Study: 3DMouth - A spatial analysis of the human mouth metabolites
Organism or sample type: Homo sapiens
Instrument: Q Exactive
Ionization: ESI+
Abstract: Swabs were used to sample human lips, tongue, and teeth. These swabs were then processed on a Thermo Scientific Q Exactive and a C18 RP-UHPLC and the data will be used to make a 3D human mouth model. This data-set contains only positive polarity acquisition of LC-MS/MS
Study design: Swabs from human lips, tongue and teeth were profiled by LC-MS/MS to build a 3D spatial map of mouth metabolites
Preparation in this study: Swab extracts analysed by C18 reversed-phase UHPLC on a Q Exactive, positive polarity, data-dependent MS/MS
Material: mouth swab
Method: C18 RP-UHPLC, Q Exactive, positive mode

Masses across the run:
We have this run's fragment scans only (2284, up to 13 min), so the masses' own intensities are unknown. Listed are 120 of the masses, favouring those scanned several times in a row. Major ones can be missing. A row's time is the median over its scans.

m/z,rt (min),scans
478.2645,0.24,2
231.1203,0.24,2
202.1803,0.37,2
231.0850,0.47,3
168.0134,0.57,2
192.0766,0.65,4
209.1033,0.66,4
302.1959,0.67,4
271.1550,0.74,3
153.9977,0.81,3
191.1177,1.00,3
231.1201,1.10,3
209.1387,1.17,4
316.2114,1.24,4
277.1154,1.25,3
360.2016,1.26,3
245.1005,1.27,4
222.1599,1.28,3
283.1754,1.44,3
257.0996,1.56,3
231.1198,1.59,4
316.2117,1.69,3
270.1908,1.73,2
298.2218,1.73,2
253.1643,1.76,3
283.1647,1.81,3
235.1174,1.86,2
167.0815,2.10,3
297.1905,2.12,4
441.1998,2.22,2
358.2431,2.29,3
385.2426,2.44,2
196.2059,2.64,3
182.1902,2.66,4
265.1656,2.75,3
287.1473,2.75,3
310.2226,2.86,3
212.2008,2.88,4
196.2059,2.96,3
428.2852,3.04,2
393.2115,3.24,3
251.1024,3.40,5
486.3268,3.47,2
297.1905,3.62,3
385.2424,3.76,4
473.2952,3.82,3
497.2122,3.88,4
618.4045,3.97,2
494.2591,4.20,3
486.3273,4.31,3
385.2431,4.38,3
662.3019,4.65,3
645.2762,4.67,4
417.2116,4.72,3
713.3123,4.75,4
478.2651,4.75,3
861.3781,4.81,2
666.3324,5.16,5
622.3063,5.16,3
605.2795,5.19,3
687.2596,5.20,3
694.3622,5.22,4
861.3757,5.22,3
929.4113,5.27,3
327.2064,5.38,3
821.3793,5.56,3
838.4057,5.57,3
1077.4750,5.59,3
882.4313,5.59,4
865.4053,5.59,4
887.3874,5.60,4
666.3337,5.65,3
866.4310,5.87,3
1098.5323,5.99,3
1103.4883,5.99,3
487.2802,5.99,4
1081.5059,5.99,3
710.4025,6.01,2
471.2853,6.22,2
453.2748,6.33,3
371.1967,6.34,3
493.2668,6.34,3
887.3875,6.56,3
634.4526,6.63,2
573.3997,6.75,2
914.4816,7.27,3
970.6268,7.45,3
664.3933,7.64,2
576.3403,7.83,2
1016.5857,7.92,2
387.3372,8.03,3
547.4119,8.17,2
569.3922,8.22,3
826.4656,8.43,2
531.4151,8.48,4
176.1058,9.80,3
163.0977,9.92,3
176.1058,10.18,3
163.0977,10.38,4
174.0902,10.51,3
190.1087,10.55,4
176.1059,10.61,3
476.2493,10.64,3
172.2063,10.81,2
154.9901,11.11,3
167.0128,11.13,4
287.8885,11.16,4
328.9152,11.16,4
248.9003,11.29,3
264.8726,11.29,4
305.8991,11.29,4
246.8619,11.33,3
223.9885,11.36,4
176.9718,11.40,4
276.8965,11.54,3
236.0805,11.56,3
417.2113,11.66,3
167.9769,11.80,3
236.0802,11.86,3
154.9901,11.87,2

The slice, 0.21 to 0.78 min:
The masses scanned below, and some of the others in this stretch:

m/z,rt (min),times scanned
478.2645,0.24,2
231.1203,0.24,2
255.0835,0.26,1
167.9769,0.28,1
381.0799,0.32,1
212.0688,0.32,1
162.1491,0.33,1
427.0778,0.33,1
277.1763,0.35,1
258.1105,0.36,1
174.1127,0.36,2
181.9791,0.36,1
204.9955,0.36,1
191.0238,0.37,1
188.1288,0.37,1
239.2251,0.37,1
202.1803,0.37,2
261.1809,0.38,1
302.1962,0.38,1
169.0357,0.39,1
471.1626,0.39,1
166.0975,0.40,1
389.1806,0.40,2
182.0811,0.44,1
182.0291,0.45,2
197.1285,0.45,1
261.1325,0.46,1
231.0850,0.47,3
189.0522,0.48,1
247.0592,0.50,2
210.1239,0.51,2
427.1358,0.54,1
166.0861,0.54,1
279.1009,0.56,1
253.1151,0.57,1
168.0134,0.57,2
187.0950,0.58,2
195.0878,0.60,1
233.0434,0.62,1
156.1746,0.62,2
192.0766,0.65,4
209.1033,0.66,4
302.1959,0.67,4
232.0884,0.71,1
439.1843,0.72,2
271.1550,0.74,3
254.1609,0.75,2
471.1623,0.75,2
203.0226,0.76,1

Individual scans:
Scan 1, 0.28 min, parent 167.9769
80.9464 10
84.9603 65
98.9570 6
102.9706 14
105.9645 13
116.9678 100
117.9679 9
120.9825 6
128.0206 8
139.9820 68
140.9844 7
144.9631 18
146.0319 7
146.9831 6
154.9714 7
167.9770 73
Reads as inorganic or metal-containing ion. (p = 0.80)

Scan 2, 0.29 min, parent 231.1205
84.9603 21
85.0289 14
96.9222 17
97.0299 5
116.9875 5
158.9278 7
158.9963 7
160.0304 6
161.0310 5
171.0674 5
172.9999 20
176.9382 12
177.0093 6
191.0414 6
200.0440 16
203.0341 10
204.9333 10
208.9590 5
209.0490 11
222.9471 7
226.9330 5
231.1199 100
Ion formula probably C9H20NaO5+. A better scan would help confirm this.

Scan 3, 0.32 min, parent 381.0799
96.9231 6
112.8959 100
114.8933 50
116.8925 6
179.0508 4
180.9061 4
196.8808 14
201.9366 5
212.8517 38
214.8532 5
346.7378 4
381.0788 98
Reads as inorganic or metal-containing ion. (p = 0.80)

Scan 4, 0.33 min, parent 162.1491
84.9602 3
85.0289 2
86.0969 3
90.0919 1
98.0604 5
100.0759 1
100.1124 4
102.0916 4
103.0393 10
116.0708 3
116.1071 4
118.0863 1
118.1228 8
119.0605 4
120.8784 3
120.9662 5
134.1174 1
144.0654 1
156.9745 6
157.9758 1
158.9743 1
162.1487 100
Precursor loses C2H4 to 134.1174, C2H6O to 116.1071. Composition C8H20NO2+; not identified further.

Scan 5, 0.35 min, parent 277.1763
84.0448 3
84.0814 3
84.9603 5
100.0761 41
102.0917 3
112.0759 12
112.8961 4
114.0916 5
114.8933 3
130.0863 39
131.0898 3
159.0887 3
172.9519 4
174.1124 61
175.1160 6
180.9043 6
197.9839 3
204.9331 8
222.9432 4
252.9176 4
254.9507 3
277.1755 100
Peaks explained: 174.1124 C8H16NO3+, 100.0761 C5H10NO+. C12H25N2O5+; most likely C12H24N2O5 as [M+H]+. No structure assigned. (p = 0.89).
Candidates for C12H24N2O5 [M+H]+, with the chance of each:
[O-][N+]1(CCOCC[N+]2([O-])CCOCC2)CCOCC1 (in silico) 15%
4-[2-(2-morpholin-4-yloxyethoxy)ethoxy]morpholine, C(CON1CCOCC1)OCCON1CCOCC1 4%
something else 81%

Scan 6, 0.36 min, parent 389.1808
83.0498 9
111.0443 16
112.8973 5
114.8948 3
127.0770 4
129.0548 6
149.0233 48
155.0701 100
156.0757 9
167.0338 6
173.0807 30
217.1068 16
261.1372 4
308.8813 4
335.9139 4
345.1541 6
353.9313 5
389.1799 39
[M+H]+ of C18H28O9; best candidate, uncertain: 1,4,7,14,17-pentaoxacyclotricosane-8,13,18,23-tetrone, O=C1CCCCC(=O)OCCOC(=O)CCCCC(=O)OCCOCCO1. (p = 0.65).
Candidates for C18H28O9 [M+H]+, with the chance of each:
1,4,7,14,17-pentaoxacyclotricosane-8,13,18,23-tetrone, O=C1CCCCC(=O)OCCOC(=O)CCCCC(=O)OCCOCCO1 65%
something else 35%

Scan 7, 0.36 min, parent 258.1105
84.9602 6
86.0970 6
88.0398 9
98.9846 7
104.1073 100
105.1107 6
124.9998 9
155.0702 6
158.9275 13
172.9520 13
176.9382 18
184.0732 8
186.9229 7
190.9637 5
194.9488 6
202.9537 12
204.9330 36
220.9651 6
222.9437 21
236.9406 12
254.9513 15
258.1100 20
Composition C8H21NO6P+; not identified further. Some main peaks are unassigned, so the spectrum may be mixed.

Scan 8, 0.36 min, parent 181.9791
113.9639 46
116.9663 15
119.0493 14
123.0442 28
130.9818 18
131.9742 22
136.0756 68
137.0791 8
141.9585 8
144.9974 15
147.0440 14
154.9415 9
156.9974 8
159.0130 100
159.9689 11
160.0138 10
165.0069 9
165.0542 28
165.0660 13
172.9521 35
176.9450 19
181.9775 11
No confident formula. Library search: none.

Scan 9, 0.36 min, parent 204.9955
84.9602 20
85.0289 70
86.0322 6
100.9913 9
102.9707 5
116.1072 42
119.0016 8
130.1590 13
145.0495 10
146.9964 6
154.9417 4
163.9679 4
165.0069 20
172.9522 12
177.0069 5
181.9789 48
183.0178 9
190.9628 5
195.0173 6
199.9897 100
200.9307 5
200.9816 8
No confident formula. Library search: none.

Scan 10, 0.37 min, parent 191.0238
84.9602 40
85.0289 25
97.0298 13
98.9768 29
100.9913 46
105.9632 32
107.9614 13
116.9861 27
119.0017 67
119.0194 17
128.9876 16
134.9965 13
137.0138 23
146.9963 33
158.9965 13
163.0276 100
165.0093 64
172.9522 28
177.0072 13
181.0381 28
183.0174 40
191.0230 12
Reads as calcium adduct ion (CaC5H11O5+). (p = 0.82)

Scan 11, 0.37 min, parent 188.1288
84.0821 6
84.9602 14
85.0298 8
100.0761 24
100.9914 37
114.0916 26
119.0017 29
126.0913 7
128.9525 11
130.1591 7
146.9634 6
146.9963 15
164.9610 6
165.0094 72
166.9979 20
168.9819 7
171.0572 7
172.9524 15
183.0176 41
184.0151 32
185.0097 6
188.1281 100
Composition C9H18NO3+; not identified further. A better scan would help confirm this. Some main peaks are unassigned, so the spectrum may be mixed.

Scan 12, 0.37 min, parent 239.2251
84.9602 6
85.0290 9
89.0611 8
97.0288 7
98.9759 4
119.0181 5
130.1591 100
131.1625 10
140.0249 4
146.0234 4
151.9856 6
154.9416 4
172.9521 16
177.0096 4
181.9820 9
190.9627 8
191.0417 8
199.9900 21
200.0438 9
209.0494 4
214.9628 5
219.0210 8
By mass alone: 130.1591 C8H20N+. No confident formula. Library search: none.

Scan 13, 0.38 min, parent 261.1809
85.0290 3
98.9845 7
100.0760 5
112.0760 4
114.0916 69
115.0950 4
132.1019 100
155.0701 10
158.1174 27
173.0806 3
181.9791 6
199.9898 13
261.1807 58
Ion formula probably C12H25N2O4+. (p = 0.85)

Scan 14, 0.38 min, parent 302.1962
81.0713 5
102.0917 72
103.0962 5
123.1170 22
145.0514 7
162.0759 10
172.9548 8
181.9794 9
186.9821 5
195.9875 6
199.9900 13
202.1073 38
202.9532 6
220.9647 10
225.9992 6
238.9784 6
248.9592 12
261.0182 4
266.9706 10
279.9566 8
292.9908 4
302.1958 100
C15H28NO5+; most likely C15H27NO5 as [M+H]+. No structure assigned. (p = 0.71)

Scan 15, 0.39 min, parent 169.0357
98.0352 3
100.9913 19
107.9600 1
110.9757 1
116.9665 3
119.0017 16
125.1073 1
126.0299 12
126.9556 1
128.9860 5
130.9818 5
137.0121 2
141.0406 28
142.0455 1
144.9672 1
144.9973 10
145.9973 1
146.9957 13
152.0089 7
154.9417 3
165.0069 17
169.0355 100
Precursor loses NH3 to 152.0089, CO to 141.0406, HNCO to 126.0299. Peaks explained: 141.0406 C4H5N4O2+, 126.0299 C4H4N3O2+, 98.0352 C3H4N3O+. [M+H]+ of C5H4N4O3; a weak lead is Uric acid, O=c1[nH]c(=O)c2[nH]c(O)nc2[nH]1 or something close to it.

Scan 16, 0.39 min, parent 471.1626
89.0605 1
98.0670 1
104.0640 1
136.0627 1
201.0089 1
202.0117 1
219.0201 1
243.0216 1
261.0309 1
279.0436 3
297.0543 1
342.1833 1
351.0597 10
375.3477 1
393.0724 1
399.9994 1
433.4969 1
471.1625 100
Composition C20H32KO10+; not identified further. Another ion of the same compound would help confirm this.

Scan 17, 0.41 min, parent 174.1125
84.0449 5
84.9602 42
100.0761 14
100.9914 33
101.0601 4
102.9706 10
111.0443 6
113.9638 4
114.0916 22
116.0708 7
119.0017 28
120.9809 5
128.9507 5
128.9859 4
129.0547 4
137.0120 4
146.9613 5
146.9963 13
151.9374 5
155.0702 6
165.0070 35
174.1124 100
Precursor loses C2H4O2 to 114.0916. C8H16NO3+; most likely C8H15NO3 as [M+H]+. No structure assigned. Some main peaks are unassigned, so the spectrum may be mixed.

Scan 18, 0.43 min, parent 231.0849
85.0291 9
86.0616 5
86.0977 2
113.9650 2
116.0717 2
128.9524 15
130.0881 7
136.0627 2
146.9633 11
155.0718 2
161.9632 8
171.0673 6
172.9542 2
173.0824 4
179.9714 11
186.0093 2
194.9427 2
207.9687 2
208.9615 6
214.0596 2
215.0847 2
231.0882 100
Precursor loses NH3 to 214.0596. Ion formula probably C9H12N4NaO2+. Another ion of the same compound would help confirm this.

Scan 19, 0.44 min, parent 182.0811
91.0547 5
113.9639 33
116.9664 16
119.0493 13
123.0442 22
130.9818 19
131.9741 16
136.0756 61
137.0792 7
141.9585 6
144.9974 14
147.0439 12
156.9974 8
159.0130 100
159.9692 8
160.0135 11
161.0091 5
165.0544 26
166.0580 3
Precursor loses NH3 to 165.0544, H2O + NH3 to 147.0439, CH2O2 to 136.0756. Composition C9H12NO3+; not identified further. A better scan would help confirm this. Some main peaks are unassigned, so the spectrum may be mixed.

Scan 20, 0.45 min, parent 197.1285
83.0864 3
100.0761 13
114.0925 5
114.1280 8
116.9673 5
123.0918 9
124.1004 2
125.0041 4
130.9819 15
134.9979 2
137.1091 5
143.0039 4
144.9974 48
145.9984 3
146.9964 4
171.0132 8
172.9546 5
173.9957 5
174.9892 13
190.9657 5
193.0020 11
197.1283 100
Ion formula probably C10H17N2O2+. A better scan would help confirm this.

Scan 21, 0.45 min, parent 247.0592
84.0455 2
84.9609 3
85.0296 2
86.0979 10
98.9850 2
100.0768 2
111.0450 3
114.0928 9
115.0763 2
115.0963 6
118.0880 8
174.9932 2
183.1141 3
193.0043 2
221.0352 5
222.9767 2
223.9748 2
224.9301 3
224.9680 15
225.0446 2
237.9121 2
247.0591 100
Ion formula probably C9H12KN4O2+. Another ion of the same compound would help confirm this.

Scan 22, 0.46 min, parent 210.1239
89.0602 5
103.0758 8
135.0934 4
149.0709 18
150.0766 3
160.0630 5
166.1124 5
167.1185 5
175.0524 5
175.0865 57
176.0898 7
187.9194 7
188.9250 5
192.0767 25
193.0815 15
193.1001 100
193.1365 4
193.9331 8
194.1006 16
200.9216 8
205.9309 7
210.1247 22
Precursor loses H2O + NH3 to 175.0865. Composition C10H16N3O2+; not identified further. A better scan would help confirm this.

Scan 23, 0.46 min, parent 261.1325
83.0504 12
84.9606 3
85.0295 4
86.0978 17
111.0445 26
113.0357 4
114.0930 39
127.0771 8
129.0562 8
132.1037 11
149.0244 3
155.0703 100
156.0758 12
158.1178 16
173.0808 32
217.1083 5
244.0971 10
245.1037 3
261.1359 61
Reads as magnesium adduct ion (MgC12H19N3O2+). (p = 0.65)

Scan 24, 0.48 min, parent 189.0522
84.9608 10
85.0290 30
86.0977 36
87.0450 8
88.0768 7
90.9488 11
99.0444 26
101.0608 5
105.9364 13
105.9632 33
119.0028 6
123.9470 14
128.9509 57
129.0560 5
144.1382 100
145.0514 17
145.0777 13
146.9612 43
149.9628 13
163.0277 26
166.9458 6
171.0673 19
By mass alone: 87.0450 C4H7O2+, 85.0290 C4H5O2+. No confident formula. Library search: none.

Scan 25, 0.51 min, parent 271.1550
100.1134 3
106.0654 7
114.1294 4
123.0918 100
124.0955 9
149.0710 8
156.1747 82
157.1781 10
Peaks explained: 149.0710 C8H9N2O+, 123.0918 C7H11N2+, 106.0654 C7H8N+. Ion formula probably C15H19N4O+. (p = 0.70).
Candidates for C15H18N4O [M+H]+, with the chance of each:
1,3-bis(5-amino-2-methylphenyl)urea, Cc1ccc(N)cc1NC(=O)Nc1cc(N)ccc1C 45%
1,3-bis(3-amino-4-methylphenyl)urea, Cc1ccc(NC(=O)Nc2ccc(C)c(N)c2)cc1N 5%
1,3-bis(3-amino-2-methylphenyl)urea, Cc1c(N)cccc1NC(=O)Nc1cccc(N)c1C 3%
something else 47%

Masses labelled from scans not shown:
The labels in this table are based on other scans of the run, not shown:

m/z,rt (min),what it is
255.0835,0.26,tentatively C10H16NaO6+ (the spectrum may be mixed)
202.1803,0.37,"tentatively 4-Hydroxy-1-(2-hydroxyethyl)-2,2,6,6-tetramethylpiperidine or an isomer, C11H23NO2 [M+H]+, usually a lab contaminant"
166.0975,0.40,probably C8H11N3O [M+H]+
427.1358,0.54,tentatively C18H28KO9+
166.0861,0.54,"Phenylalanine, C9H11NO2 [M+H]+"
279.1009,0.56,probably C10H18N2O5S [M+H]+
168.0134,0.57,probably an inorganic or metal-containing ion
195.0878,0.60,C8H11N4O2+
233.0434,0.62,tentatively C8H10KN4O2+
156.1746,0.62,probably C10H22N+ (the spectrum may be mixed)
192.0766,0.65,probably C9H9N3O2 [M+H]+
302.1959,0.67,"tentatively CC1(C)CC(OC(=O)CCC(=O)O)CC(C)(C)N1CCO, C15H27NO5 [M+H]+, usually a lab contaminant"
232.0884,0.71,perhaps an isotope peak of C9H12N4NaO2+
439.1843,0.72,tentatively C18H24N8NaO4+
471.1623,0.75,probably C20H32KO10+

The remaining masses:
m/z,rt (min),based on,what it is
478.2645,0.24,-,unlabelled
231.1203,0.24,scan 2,tentatively C9H20NaO5+
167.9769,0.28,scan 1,probably an inorganic or metal-containing ion
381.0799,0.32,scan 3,probably an inorganic or metal-containing ion
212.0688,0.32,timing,probably [M+K]+ of the molecule that gives 174.1127 (C8H15NO3)
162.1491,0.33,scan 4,probably C8H20NO2+
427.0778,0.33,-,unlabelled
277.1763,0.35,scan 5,probably C12H24N2O5 [M+H]+
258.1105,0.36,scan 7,probably C8H21NO6P+ (the spectrum may be mixed)
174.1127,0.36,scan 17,probably C8H15NO3 [M+H]+ (the spectrum may be mixed)
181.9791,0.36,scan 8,unlabelled
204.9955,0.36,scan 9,unlabelled
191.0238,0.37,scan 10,probably a calcium adduct ion
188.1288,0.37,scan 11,probably C9H18NO3+ (the spectrum may be mixed)
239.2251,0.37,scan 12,unlabelled
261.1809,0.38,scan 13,tentatively C12H25N2O4+
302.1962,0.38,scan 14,probably C15H27NO5 [M+H]+
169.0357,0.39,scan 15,"tentatively Uric acid or an isomer, C5H4N4O3 [M+H]+"
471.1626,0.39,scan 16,probably C20H32KO10+
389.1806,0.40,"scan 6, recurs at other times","tentatively 1,4,7,14,17-pentaoxacyclotricosane-8,13,18,23-tetrone, C18H28O9 [M+H]+, usually a lab contaminant (perhaps background, or a peak's tail)"
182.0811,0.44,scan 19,probably C9H12NO3+ (the spectrum may be mixed)
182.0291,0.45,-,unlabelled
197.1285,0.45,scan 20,tentatively C10H17N2O2+
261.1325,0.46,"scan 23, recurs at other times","probably a magnesium adduct ion (perhaps background, or a peak's tail)"
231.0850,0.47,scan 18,tentatively C9H12N4NaO2+
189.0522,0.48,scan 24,unlabelled
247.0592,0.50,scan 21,tentatively C9H12KN4O2+
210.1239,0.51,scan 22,probably C10H16N3O2+
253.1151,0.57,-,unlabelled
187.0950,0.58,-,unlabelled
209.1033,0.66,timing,probably [M+NH4]+ of the molecule that gives 192.0766 (C9H9N3O2)
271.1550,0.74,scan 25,tentatively C15H19N4O+
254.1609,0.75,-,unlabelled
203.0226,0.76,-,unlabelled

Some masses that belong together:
- At 0.36 min, 2 masses probably come from one molecule, C8H15NO3: 174.1127 [M+H]+ and 212.0688 [M+K]+.
- At 0.65 min, 2 masses probably come from one molecule, C9H9N3O2: 192.0766 [M+H]+ and 209.1033 [M+NH4]+.